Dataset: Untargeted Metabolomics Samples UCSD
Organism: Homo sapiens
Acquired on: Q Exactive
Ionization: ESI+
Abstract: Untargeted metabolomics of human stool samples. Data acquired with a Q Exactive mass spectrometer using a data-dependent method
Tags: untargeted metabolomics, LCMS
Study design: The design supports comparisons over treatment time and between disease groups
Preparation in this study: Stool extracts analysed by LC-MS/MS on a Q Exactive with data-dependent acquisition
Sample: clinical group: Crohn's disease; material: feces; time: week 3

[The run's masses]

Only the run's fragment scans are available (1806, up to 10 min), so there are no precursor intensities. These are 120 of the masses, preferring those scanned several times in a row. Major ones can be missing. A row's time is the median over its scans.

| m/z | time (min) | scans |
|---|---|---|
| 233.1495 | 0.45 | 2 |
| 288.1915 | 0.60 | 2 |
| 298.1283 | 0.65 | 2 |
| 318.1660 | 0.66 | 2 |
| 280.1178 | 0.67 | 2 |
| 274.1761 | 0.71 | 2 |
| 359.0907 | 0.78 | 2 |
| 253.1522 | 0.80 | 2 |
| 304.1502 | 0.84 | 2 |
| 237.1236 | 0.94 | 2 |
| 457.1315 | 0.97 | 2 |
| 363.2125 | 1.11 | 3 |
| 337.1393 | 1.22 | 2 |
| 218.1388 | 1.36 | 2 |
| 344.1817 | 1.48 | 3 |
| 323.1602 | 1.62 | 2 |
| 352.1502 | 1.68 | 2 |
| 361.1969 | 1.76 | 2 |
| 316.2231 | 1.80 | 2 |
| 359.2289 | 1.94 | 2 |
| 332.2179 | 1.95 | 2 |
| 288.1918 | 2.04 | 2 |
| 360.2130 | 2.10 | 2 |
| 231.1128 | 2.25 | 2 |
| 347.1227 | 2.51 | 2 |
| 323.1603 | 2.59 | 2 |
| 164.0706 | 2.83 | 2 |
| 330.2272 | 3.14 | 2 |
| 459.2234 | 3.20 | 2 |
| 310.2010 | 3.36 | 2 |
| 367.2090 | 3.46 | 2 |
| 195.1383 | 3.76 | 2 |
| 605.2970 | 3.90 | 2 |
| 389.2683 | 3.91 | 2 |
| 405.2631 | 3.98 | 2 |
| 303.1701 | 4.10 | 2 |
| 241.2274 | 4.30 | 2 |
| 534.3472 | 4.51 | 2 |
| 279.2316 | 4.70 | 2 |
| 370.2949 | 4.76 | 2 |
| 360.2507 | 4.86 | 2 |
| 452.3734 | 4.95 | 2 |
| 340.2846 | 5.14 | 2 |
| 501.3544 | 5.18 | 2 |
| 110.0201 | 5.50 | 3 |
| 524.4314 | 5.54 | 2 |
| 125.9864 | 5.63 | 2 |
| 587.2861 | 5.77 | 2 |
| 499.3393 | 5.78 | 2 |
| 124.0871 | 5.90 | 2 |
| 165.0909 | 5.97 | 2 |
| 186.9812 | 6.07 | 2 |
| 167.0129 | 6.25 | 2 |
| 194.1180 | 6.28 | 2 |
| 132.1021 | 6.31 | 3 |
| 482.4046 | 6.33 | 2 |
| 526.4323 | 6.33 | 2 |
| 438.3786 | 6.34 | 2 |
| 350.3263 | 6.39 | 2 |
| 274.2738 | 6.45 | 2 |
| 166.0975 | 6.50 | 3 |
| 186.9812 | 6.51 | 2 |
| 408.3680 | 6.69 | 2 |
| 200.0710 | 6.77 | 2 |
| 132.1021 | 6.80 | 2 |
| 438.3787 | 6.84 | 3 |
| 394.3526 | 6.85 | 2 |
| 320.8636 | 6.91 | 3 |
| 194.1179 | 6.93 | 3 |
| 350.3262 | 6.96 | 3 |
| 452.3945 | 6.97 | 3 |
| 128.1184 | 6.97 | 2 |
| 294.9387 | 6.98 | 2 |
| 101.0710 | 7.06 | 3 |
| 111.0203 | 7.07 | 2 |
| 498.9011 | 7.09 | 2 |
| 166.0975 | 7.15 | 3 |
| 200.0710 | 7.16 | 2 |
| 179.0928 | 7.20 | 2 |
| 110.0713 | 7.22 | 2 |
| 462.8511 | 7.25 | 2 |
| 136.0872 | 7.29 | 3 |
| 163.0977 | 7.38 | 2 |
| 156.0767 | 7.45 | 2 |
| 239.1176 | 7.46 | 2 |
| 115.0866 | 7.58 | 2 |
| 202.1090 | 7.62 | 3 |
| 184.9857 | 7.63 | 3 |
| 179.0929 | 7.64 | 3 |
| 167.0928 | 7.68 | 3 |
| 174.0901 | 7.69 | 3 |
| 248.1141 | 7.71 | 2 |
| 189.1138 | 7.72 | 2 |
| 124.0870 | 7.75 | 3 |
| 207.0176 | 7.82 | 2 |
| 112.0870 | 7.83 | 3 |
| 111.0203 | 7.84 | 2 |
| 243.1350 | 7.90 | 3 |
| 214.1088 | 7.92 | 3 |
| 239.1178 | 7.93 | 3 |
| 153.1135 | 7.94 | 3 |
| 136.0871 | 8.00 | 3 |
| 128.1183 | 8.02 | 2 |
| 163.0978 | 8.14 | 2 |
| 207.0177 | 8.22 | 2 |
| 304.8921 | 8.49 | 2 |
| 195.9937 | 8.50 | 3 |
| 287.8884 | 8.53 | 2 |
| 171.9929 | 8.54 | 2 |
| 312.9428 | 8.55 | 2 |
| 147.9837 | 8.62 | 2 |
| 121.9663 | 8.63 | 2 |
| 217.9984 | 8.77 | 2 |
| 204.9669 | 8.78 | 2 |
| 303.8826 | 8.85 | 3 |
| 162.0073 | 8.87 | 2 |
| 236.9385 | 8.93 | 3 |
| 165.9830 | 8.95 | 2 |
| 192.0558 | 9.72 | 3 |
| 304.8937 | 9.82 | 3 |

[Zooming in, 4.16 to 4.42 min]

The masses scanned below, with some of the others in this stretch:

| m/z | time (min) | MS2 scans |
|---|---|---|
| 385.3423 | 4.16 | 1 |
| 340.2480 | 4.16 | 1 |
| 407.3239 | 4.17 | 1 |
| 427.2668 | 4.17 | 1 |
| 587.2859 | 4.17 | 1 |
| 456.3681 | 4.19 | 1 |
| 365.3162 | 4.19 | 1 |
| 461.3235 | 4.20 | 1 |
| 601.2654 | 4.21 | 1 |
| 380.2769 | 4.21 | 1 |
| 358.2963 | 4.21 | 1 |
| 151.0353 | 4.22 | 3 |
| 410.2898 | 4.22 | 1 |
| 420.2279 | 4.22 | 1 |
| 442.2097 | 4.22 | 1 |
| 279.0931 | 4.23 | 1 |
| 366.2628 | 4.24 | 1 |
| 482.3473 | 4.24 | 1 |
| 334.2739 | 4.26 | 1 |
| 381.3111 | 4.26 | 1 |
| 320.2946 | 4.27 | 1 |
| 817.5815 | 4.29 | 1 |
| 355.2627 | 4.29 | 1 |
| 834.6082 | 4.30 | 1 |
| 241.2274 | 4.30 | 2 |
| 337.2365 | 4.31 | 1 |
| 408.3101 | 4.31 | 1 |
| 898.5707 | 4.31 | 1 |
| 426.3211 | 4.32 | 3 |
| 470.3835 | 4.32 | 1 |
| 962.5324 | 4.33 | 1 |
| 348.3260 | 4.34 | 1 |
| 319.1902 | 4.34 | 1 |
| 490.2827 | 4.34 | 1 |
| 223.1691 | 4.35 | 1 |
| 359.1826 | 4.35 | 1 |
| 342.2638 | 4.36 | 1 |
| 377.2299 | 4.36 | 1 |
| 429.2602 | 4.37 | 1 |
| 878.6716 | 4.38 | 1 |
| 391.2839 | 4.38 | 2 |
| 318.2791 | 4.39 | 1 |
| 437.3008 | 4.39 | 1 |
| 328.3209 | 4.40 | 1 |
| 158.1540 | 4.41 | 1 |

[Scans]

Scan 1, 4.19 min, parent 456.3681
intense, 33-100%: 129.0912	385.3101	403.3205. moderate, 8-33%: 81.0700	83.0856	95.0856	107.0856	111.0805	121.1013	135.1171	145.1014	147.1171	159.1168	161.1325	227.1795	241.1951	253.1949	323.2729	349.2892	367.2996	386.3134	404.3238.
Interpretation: Tentatively CC(O)C(O)CCC(C)C1CCC2C3C(O)CC4CC(O)CCC4(C)C3CC(O)C12C or a related isomer (C26H46O5, [M+NH4]+).
Possible structures for C26H46O5 [M+NH4]+ (probability):
- CC(O)C(O)CCC(C)C1CCC2C3C(O)CC4CC(O)CCC4(C)C3CC(O)C12C, p=22%
- CC(CCC(O)CCO)C1CCC2C3C(O)CC4CC(O)CCC4(C)C3CC(O)C12C, p=13%
- something else, p=65%
Peak assignments:
- 81.0700 C6H9+
- 83.0856 C6H11+
- 95.0856 C7H11+
- 107.0856 C8H11+
- 111.0805 C7H11O+
- 121.1013 C9H13+
- 129.0912 C7H13O2+
- 135.1171 C10H15+
- 145.1014 C11H13+
- 147.1171 C11H15+
- 159.1168 C12H15+
- 161.1325 C12H17+
- 227.1795 C17H23+
- 241.1951 C18H25+
- 323.2729 C24H35+
- 367.2996 C26H39O+
- 385.3101 C26H41O2+
- 403.3205 C26H43O3+ (2 H2O + NH3 lost)

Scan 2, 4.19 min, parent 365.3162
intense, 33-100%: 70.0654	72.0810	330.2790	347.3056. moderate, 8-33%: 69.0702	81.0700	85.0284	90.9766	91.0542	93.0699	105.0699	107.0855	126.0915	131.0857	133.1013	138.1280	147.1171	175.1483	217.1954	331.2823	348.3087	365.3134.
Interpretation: A weak lead: FA 18:3;O amide of putrescine, C22H40N2O2, [M+H]+.
Peak assignments:
- 69.0702 C5H9+
- 70.0654 C4H8N+
- 72.0810 C4H10N+
- 81.0700 C6H9+
- 85.0284 C4H5O2+
- 91.0542 C7H7+
- 93.0699 C7H9+
- 105.0699 C8H9+
- 107.0855 C8H11+
- 126.0915 C7H12NO+
- 131.0857 C10H11+
- 133.1013 C10H13+
- 138.1280 C9H16N+
- 147.1171 C11H15+
- 175.1483 C13H19+ (C9H22N2O2 lost)
- 217.1954 C16H25+ (C6H16N2O2 lost)
- 330.2790 C22H36NO+ (H2O + NH3 lost)
- 347.3056 C22H39N2O+ (H2O lost)
- 365.3134 C22H41N2O2+ precursor

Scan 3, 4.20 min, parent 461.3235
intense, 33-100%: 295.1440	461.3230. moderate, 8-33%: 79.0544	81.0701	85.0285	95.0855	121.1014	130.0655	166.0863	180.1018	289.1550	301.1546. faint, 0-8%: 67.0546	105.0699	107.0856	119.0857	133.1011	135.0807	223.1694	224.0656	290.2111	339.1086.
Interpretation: Appears at about the same time as scan 1, and together they fit one molecule, C26H46O5, as [M+NH4]+ there and [M+Na]+ here. That would make the ion C26H46NaO5+.

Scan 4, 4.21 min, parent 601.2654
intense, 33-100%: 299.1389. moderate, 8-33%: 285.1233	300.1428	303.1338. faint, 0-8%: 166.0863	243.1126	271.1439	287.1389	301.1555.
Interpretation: Composition C33H37N4O7+; not identified further. Class: Tetrapyrroles and derivatives.
Peak assignments:
- 166.0863 C9H12NO2+
- 243.1126 C14H15N2O2+
- 285.1233 C16H17N2O3+
- 287.1389 C16H19N2O3+
- 299.1389 C17H19N2O3+
- 301.1555 C17H21N2O3+
- 303.1338 C16H19N2O4+

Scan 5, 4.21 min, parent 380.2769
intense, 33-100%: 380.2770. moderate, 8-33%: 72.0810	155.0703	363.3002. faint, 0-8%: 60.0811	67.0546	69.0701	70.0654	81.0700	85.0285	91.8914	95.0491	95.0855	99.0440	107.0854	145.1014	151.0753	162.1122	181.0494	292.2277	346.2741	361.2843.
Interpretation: Composition C20H39NNaO4+; not identified further. Class: Organonitrogen compounds. Another ion of the same compound would help confirm this.
Peak assignments:
- 60.0811 C3H10N+
- 67.0546 C5H7+
- 69.0701 C5H9+
- 70.0654 C4H8N+
- 72.0810 C4H10N+
- 81.0700 C6H9+
- 85.0285 C4H5O2+
- 95.0491 C6H7O+
- 95.0855 C7H11+
- 99.0440 C5H7O2+
- 107.0854 C8H11+
- 145.1014 C11H13+
- 151.0753 C9H11O2+
- 155.0703 C8H11O3+
- 162.1122 C7H16NO3+
- 292.2277 C18H30NO2+
- 380.2770 C20H39NNaO4+ precursor

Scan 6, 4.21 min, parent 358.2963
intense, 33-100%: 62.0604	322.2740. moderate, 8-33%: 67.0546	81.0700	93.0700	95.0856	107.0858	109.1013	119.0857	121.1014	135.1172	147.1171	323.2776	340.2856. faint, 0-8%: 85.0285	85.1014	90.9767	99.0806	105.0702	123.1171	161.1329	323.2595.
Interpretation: Composition C20H40NO4+; not identified further. Class: Organonitrogen compounds.
Peak assignments:
- 62.0604 C2H8NO+
- 67.0546 C5H7+
- 81.0700 C6H9+
- 85.0285 C4H5O2+
- 85.1014 C6H13+
- 93.0700 C7H9+
- 95.0856 C7H11+
- 99.0806 C6H11O+
- 105.0702 C8H9+
- 107.0858 C8H11+
- 109.1013 C8H13+
- 119.0857 C9H11+
- 121.1014 C9H13+
- 123.1171 C9H15+
- 135.1172 C10H15+
- 147.1171 C11H15+
- 161.1329 C12H17+
- 322.2740 C20H36NO2+ (2 H2O lost)
- 340.2856 C20H38NO3+ (H2O lost)

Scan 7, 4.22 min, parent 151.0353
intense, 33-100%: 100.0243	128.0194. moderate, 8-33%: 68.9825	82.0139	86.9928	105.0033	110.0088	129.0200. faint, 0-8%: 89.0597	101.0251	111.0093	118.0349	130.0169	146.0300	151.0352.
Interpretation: Probably not a sample metabolite as such: magnesium adduct ion, MgC5H7N2O2+.

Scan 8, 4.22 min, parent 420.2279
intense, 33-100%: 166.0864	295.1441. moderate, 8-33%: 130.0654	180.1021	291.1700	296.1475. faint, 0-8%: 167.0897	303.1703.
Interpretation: Best ion formula, uncertain: C25H30N3O3+.
Peak assignments:
- 130.0654 C9H8N+
- 166.0864 C9H12NO2+
- 180.1021 C10H14NO2+
- 291.1700 C16H23N2O3+ (C9H7N lost)
- 295.1441 C18H19N2O2+ (C7H11NO lost)
- 303.1703 C17H23N2O3+ (C8H7N lost)

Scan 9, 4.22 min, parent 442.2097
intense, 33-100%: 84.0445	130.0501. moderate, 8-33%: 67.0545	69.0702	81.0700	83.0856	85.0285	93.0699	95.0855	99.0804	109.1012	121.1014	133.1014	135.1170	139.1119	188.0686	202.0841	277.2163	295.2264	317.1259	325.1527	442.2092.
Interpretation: Likely formula C25H29N3O3 ([M+Na]+, ion C25H29N3NaO3+).
Peak assignments:
- 67.0545 C5H7+
- 69.0702 C5H9+
- 81.0700 C6H9+
- 83.0856 C6H11+
- 84.0445 C4H6NO+
- 85.0285 C4H5O2+
- 93.0699 C7H9+
- 95.0855 C7H11+
- 99.0804 C6H11O+
- 109.1012 C8H13+
- 121.1014 C9H13+
- 130.0501 C5H8NO3+
- 133.1014 C10H13+
- 135.1170 C10H15+
- 139.1119 C9H15O+
- 188.0686 C9H11NNaO2+
- 202.0841 C10H13NNaO2+
- 317.1259 C18H18N2NaO2+ (C7H11NO lost)
- 325.1527 C17H22N2NaO3+ (C8H7N lost)
- 442.2092 C25H29N3NaO3+ precursor

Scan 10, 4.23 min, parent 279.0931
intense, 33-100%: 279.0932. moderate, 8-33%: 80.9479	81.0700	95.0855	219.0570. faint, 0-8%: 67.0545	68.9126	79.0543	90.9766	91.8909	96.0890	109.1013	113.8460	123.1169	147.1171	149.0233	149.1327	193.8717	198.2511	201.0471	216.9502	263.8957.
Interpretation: Best ion formula, uncertain: C18H16OP+. A better scan would help confirm this.

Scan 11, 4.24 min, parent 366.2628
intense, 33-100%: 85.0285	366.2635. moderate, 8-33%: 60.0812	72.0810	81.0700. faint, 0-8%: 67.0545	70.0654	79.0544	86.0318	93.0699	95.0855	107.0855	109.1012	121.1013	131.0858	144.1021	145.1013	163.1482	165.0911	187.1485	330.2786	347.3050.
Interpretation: A weak lead: CAR 14:3, C21H35NO4, [M+H]+.
Peak assignments:
- 60.0812 C3H10N+
- 67.0545 C5H7+
- 72.0810 C4H10N+
- 79.0544 C6H7+
- 81.0700 C6H9+
- 85.0285 C4H5O2+
- 93.0699 C7H9+
- 95.0855 C7H11+
- 107.0855 C8H11+
- 109.1012 C8H13+
- 121.1013 C9H13+
- 144.1021 C7H14NO2+
- 145.1013 C11H13+
- 163.1482 C12H19+
- 187.1485 C14H19+ (C7H17NO4 lost)
- 366.2635 C21H36NO4+ precursor

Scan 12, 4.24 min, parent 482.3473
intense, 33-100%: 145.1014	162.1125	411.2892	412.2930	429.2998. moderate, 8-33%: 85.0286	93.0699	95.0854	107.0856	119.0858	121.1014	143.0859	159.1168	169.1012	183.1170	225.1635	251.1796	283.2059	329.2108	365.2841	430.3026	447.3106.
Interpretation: Composition C27H48NO6+; not identified further. Class: Steroids and steroid derivatives.
Peak assignments:
- 85.0286 C4H5O2+
- 93.0699 C7H9+
- 95.0854 C7H11+
- 107.0856 C8H11+
- 119.0858 C9H11+
- 121.1014 C9H13+
- 143.0859 C11H11+
- 145.1014 C11H13+
- 159.1168 C12H15+
- 162.1125 C7H16NO3+
- 169.1012 C13H13+
- 183.1170 C14H15+
- 225.1635 C17H21+
- 251.1796 C19H23+
- 365.2841 C26H37O+
- 411.2892 C27H39O3+
- 429.2998 C27H41O4+ (2 H2O + NH3 lost)
- 447.3106 C27H43O5+ (H2O + NH3 lost)

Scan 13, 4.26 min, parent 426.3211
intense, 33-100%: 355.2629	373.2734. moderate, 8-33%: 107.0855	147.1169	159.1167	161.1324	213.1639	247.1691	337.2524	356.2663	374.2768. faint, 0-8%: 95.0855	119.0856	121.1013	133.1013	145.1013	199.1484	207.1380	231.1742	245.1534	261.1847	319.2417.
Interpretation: Neutral formula C24H40O5 ([M+NH4]+); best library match cholic acid, SMILES CC(CCC(=O)O)C1CCC2C3C(O)CC4CC(O)CCC4(C)C3CC(O)C12C. Regioisomers cannot be ruled out by MS2. Compound class: Steroids and steroid derivatives.
Peak assignments:
- 95.0855 C7H11+
- 107.0855 C8H11+
- 119.0856 C9H11+
- 121.1013 C9H13+
- 133.1013 C10H13+
- 145.1013 C11H13+
- 147.1169 C11H15+
- 159.1167 C12H15+
- 161.1324 C12H17+
- 199.1484 C15H19+
- 213.1639 C16H21+
- 337.2524 C24H33O+
- 355.2629 C24H35O2+
- 373.2734 C24H37O3+ (2 H2O + NH3 lost)

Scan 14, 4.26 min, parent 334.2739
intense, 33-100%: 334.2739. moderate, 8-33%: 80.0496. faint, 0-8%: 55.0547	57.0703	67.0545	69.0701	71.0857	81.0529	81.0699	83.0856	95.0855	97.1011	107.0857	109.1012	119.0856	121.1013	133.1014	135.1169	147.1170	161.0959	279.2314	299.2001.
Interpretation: Tentatively 16-pyridin-1-ium-1-ylhexadecanoic acid, O=C(O)CCCCCCCCCCCCCCC[n+]1ccccc1 or a related isomer (C21H36NO2, [M]+).
Peak assignments:
- 55.0547 C4H7+
- 57.0703 C4H9+
- 67.0545 C5H7+
- 69.0701 C5H9+
- 71.0857 C5H11+
- 80.0496 C5H6N+
- 81.0699 C6H9+
- 83.0856 C6H11+
- 95.0855 C7H11+
- 97.1011 C7H13+
- 107.0857 C8H11+
- 109.1012 C8H13+
- 119.0856 C9H11+
- 121.1013 C9H13+
- 133.1014 C10H13+
- 135.1169 C10H15+ (C11H21NO2 lost)
- 147.1170 C11H15+ (C10H21NO2 lost)
- 161.0959 C11H13O+ (C10H23NO lost)
- 279.2314 C18H31O2+ (C3H5N lost)
- 334.2739 C21H36NO2+ precursor

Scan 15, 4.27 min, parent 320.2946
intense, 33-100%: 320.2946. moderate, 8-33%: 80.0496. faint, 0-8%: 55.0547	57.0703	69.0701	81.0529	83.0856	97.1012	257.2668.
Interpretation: Likely formula C21H38NO ([M]+, ion C21H38NO+). Class: Pyridines and derivatives.
Possible structures for C21H38NO [M]+ (probability):
- 16-pyridin-1-ium-1-ylhexadecan-1-ol, OCCCCCCCCCCCCCCCC[n+]1ccccc1, p=16%
- something else, p=84%
Peak assignments:
- 55.0547 C4H7+
- 69.0701 C5H9+
- 80.0496 C5H6N+
- 83.0856 C6H11+
- 97.1012 C7H13+
- 320.2946 C21H38NO+ precursor

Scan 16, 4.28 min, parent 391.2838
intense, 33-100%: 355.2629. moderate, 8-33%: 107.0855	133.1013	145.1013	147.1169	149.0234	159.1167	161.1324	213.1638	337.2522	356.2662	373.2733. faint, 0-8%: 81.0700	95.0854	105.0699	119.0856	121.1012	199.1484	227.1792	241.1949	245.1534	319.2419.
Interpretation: [M+H-H2O]+, C24H40O5, CC(CCC(=O)O)C1CCC2C3C(O)CC4CC(O)CCC4(C)C3CC(O)C12C, cholic acid [level 2] Could also be 1,3,12-Trihydroxycholan-24-oic acid (CC(CCC(=O)O)C1CCC2C3CCC4CC(O)CC(O)C4(C)C3CC(O)C12C). Belongs to Steroids and steroid derivatives.
Peak assignments:
- 95.0854 C7H11+
- 105.0699 C8H9+
- 107.0855 C8H11+
- 119.0856 C9H11+
- 121.1012 C9H13+
- 133.1013 C10H13+
- 145.1013 C11H13+
- 147.1169 C11H15+
- 159.1167 C12H15+
- 161.1324 C12H17+
- 199.1484 C15H19+ (C9H20O4 lost)
- 213.1638 C16H21+ (C8H18O4 lost)
- 227.1792 C17H23+ (C7H16O4 lost)
- 241.1949 C18H25+ (C6H14O4 lost)
- 245.1534 C16H21O2+ (C8H18O2 lost)
- 319.2419 C24H31+
- 337.2522 C24H33O+ (3 H2O lost)
- 355.2629 C24H35O2+ (2 H2O lost)

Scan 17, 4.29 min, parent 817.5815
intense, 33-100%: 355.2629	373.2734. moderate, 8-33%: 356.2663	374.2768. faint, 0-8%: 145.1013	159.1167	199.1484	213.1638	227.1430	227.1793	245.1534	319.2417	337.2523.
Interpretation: Elutes with scan 13, and together they fit one molecule, C24H40O5, as [M+NH4]+ there and [2M+H]+ here. So this ion is probably C48H81O10+.
Peak assignments:
- 159.1167 C12H15+
- 213.1638 C16H21+
- 245.1534 C16H21O2+
- 319.2417 C24H31+
- 337.2523 C24H33O+
- 355.2629 C24H35O2+
- 373.2734 C24H37O3+

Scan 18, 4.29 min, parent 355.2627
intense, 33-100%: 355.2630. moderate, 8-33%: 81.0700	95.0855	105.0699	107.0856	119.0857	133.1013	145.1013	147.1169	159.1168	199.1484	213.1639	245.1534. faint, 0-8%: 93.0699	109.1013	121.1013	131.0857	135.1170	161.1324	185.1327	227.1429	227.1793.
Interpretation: Composition C24H35O2+; not identified further. Class: Steroids and steroid derivatives. May be an in-source fragment.
Peak assignments:
- 81.0700 C6H9+
- 93.0699 C7H9+
- 95.0855 C7H11+
- 105.0699 C8H9+
- 107.0856 C8H11+
- 109.1013 C8H13+
- 119.0857 C9H11+
- 121.1013 C9H13+
- 131.0857 C10H11+
- 133.1013 C10H13+
- 135.1170 C10H15+
- 145.1013 C11H13+
- 147.1169 C11H15+
- 159.1168 C12H15+ (C12H20O2 lost)
- 161.1324 C12H17+ (C12H18O2 lost)
- 185.1327 C14H17+ (C10H18O2 lost)
- 199.1484 C15H19+ (C9H16O2 lost)
- 213.1639 C16H21+ (C8H14O2 lost)
- 227.1429 C16H19O+ (C8H16O lost)
- 227.1793 C17H23+ (C7H12O2 lost)
- 245.1534 C16H21O2+ (C8H14 lost)
- 355.2630 C24H35O2+ precursor

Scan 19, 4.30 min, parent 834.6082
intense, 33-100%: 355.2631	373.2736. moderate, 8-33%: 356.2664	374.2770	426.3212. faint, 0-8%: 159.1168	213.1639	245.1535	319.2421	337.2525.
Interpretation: Elutes with scan 13, and together they fit one molecule, C24H40O5, as [M+NH4]+ there and [2M+NH4]+ here. So this ion is probably C48H84NO10+.
Peak assignments:
- 213.1639 C16H21+
- 245.1535 C16H21O2+
- 319.2421 C24H31+
- 337.2525 C24H33O+
- 355.2631 C24H35O2+
- 373.2736 C24H37O3+
- 426.3212 C24H44NO5+

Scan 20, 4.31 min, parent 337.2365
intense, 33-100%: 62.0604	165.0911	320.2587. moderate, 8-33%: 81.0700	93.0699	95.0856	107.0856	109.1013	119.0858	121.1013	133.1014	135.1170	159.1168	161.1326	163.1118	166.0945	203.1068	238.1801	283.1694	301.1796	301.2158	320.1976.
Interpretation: Best ion formula, uncertain: C20H33O4+.
Peak assignments:
- 81.0700 C6H9+
- 93.0699 C7H9+
- 95.0856 C7H11+
- 107.0856 C8H11+
- 109.1013 C8H13+
- 119.0858 C9H11+
- 121.1013 C9H13+
- 133.1014 C10H13+
- 135.1170 C10H15+
- 159.1168 C12H15+ (C8H18O4 lost)
- 161.1326 C12H17+ (C8H16O4 lost)
- 163.1118 C11H15O+ (C9H18O3 lost)
- 165.0911 C10H13O2+ (C10H20O2 lost)
- 301.2158 C20H29O2+ (2 H2O lost)

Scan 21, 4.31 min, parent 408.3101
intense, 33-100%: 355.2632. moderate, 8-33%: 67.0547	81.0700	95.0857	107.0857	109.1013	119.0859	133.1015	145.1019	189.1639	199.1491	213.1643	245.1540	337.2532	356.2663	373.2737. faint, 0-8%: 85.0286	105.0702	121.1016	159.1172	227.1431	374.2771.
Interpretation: Tentatively 7alpha-hydroxy-3-oxo-5beta-cholan-24-oate, CC(CCC(=O)O)C1CCC2C3C(O)CC4CC(=O)CCC4(C)C3CCC12C or a related isomer (C24H38O4, [M+NH4]+).
Peak assignments:
- 67.0547 C5H7+
- 81.0700 C6H9+
- 85.0286 C4H5O2+
- 95.0857 C7H11+
- 105.0702 C8H9+
- 107.0857 C8H11+
- 109.1013 C8H13+
- 119.0859 C9H11+
- 121.1016 C9H13+
- 133.1015 C10H13+
- 145.1019 C11H13+
- 159.1172 C12H15+
- 189.1639 C14H21+
- 199.1491 C15H19+
- 213.1643 C16H21+
- 337.2532 C24H33O+
- 355.2632 C24H35O2+ (2 H2O + NH3 lost)
- 373.2737 C24H37O3+ (H2O + NH3 lost)

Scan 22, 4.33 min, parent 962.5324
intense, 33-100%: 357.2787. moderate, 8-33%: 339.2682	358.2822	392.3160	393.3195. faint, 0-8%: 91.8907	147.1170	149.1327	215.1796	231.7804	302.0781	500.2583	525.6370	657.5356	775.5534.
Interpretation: Likely CC(CCC(=O)O)C1CCC2C3CCC4CC(OS(=O)(=O)O)CCC4(C)C3CC(O)C12C or a close isomer (C24H40O7S, [2M+NH4]+). Class: Steroids and steroid derivatives. Another ion of the same compound would help confirm this.
Peak assignments:
- 147.1170 C11H15+
- 339.2682 C24H35O+
- 357.2787 C24H37O2+
- 392.3160 C24H42NO3+

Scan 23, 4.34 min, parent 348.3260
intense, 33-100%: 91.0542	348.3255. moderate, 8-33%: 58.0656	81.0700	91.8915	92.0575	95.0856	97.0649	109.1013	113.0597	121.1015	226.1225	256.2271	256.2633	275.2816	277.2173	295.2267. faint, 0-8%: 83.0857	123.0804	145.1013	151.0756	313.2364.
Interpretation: Best ion formula, uncertain: C23H42NO+.
Peak assignments:
- 58.0656 C3H8N+
- 81.0700 C6H9+
- 83.0857 C6H11+
- 91.0542 C7H7+
- 95.0856 C7H11+
- 97.0649 C6H9O+
- 109.1013 C8H13+
- 121.1015 C9H13+
- 123.0804 C8H11O+
- 145.1013 C11H13+
- 256.2633 C16H34NO+ (C7H8 lost)
- 348.3255 C23H42NO+ precursor

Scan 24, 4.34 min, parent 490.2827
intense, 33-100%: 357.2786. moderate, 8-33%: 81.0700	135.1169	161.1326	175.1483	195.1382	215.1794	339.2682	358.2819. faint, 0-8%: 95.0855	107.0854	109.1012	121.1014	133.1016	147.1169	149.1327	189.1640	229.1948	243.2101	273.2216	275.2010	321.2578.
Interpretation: Comes out with scan 22, and the two masses fit one molecule, C24H40O7S, as [2M+NH4]+ there and [M+NH4]+ here. That would make the ion C24H44NO7S+.

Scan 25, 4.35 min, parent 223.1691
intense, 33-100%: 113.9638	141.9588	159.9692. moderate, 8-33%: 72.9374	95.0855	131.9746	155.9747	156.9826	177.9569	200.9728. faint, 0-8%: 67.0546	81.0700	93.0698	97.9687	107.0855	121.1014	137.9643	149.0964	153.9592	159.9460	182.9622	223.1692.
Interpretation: Likely formula C14H22O2 ([M+H]+, ion C14H23O2+). Much of the strong signal is not assigned to this ion.

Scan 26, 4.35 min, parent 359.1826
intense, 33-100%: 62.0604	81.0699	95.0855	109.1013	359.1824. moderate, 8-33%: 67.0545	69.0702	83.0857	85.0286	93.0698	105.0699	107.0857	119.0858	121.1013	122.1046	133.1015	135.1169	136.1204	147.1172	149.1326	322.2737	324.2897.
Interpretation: Likely formula C19H28O5 ([M+Na]+, ion C19H28NaO5+).
Peak assignments:
- 67.0545 C5H7+
- 69.0702 C5H9+
- 81.0699 C6H9+
- 83.0857 C6H11+
- 85.0286 C4H5O2+
- 93.0698 C7H9+
- 95.0855 C7H11+
- 105.0699 C8H9+
- 107.0857 C8H11+
- 109.1013 C8H13+
- 119.0858 C9H11+
- 121.1013 C9H13+
- 133.1015 C10H13+
- 135.1169 C10H15+
- 147.1172 C11H15+
- 149.1326 C11H17+
- 359.1824 C19H28NaO5+ precursor

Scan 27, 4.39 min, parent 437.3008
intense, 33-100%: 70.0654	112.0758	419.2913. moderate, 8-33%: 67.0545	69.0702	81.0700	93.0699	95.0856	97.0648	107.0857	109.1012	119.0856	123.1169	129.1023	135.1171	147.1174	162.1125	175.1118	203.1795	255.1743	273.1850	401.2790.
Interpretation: Best ion formula, uncertain: C24H41N2O5+.
Peak assignments:
- 67.0545 C5H7+
- 69.0702 C5H9+
- 70.0654 C4H8N+
- 81.0700 C6H9+
- 93.0699 C7H9+
- 95.0856 C7H11+
- 97.0648 C6H9O+
- 107.0857 C8H11+
- 109.1012 C8H13+
- 112.0758 C6H10NO+
- 119.0856 C9H11+
- 123.1169 C9H15+
- 129.1023 C6H13N2O+
- 135.1171 C10H15+
- 147.1174 C11H15+
- 162.1125 C7H16NO3+
- 175.1118 C12H15O+
- 203.1795 C15H23+
- 273.1850 C18H25O2+ (C6H16N2O3 lost)
- 401.2790 C24H37N2O3+ (2 H2O lost)
- 419.2913 C24H39N2O4+ (H2O lost)

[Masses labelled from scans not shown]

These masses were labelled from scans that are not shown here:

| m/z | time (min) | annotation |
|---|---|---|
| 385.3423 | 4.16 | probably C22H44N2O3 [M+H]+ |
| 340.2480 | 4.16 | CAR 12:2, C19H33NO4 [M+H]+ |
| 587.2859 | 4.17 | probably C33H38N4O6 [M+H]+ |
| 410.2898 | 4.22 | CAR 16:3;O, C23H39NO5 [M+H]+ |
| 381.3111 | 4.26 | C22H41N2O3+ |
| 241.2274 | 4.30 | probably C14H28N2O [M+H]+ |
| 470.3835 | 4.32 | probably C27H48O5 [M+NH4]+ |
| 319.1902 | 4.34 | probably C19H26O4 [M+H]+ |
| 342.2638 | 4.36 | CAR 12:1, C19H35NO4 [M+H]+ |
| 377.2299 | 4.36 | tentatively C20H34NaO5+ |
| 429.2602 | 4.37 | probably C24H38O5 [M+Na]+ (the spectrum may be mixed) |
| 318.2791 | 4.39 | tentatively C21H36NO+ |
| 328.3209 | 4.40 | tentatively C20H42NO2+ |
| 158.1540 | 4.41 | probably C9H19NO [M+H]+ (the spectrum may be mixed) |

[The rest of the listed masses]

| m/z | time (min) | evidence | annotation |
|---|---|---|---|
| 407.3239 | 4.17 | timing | probably [M+Na]+ of the molecule that gives 385.3423 (C22H44N2O3) |
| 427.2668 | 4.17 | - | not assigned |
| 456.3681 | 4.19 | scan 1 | tentatively CC(O)C(O)CCC(C)C1CCC2C3C(O)CC4CC(O)CCC4(C)C3CC(O)C12C or an isomer, C26H46O5 [M+NH4]+ |
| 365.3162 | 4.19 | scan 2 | tentatively FA 18:3;O amide of putrescine, C22H40N2O2 [M+H]+ |
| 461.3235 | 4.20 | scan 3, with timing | probably [M+Na]+ of the molecule that gives 456.3681 (C26H46O5) |
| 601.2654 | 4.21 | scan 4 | C33H37N4O7+ |
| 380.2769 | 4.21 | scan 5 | probably C20H39NNaO4+ |
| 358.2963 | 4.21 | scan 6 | C20H40NO4+ |
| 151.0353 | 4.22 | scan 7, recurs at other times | probably a magnesium adduct ion (perhaps background, or a peak's tail) |
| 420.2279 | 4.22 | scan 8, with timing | probably [M+H]+ of the molecule that gives 442.2097 (C25H29N3O3) |
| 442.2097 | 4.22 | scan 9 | probably C25H29N3O3 [M+Na]+ |
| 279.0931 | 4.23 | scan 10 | tentatively C18H16OP+ |
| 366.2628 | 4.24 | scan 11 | tentatively CAR 14:3, C21H35NO4 [M+H]+ |
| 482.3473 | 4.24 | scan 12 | C27H48NO6+ |
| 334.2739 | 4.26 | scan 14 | tentatively 16-pyridin-1-ium-1-ylhexadecanoic acid or an isomer, C21H36NO2 [M]+ |
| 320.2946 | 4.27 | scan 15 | probably C21H38NO [M]+ |
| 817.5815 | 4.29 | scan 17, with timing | probably [2M+H]+ of the molecule that gives 426.3211 (putatively cholic acid) |
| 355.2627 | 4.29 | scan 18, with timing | probably [M+H-2H2O]+ of the molecule that gives 408.3101 (tentatively 7alpha-hydroxy-3-oxo-5beta-cholan-24-oate or an isomer) |
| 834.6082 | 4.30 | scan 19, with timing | probably [2M+NH4]+ of the molecule that gives 426.3211 (putatively cholic acid) |
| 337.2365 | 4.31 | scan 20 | tentatively C20H33O4+ |
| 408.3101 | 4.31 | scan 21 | tentatively 7alpha-hydroxy-3-oxo-5beta-cholan-24-oate or an isomer, C24H38O4 [M+NH4]+ |
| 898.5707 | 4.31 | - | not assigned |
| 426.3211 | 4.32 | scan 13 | putatively cholic acid, C24H40O5 [M+NH4]+ |
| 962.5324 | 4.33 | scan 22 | likely CC(CCC(=O)O)C1CCC2C3CCC4CC(OS(=O)(=O)O)CCC4(C)C3CC(O)C12C or an isomer, C24H40O7S [2M+NH4]+ |
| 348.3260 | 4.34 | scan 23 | tentatively C23H42NO+ |
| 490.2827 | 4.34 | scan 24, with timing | probably [M+NH4]+ of the molecule that gives 962.5324 (C24H40O7S) |
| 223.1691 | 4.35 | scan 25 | probably C14H22O2 [M+H]+ (the spectrum may be mixed) |
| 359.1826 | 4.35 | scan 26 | probably C19H28O5 [M+Na]+ |
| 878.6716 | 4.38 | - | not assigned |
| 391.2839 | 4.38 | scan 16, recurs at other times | putatively cholic acid or an isomer, C24H40O5 [M+H-H2O]+ (perhaps background, or a peak's tail) |
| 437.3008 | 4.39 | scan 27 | tentatively C24H41N2O5+ |

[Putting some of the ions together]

- At 4.16 min, 2 masses probably come from one molecule, C22H44N2O3: 385.3423 [M+H]+ and 407.3239 [M+Na]+.
- At 4.19 min, 2 masses probably come from one molecule, tentatively CC(O)C(O)CCC(C)C1CCC2C3C(O)CC4CC(O)CCC4(C)C3CC(O)C12C or an isomer (C26H46O5): 456.3681 [M+NH4]+ and 461.3235 [M+Na]+.
- At 4.22 min, 2 masses probably come from one molecule, C25H29N3O3: 442.2097 [M+Na]+ and 420.2279 [M+H]+.
- At 4.31 min, 2 masses probably come from one molecule, tentatively 7alpha-hydroxy-3-oxo-5beta-cholan-24-oate or an isomer (C24H38O4): 408.3101 [M+NH4]+ and 355.2627 [M+H-2H2O]+.
- At 4.32 min, 3 masses probably come from one molecule, putatively cholic acid (C24H40O5): 426.3211 [M+NH4]+, 817.5815 [2M+H]+ and 834.6082 [2M+NH4]+.
- At 4.33 min, 2 masses probably come from one molecule, likely CC(CCC(=O)O)C1CCC2C3CCC4CC(OS(=O)(=O)O)CCC4(C)C3CC(O)C12C or an isomer (C24H40O7S): 962.5324 [2M+NH4]+ and 490.2827 [M+NH4]+.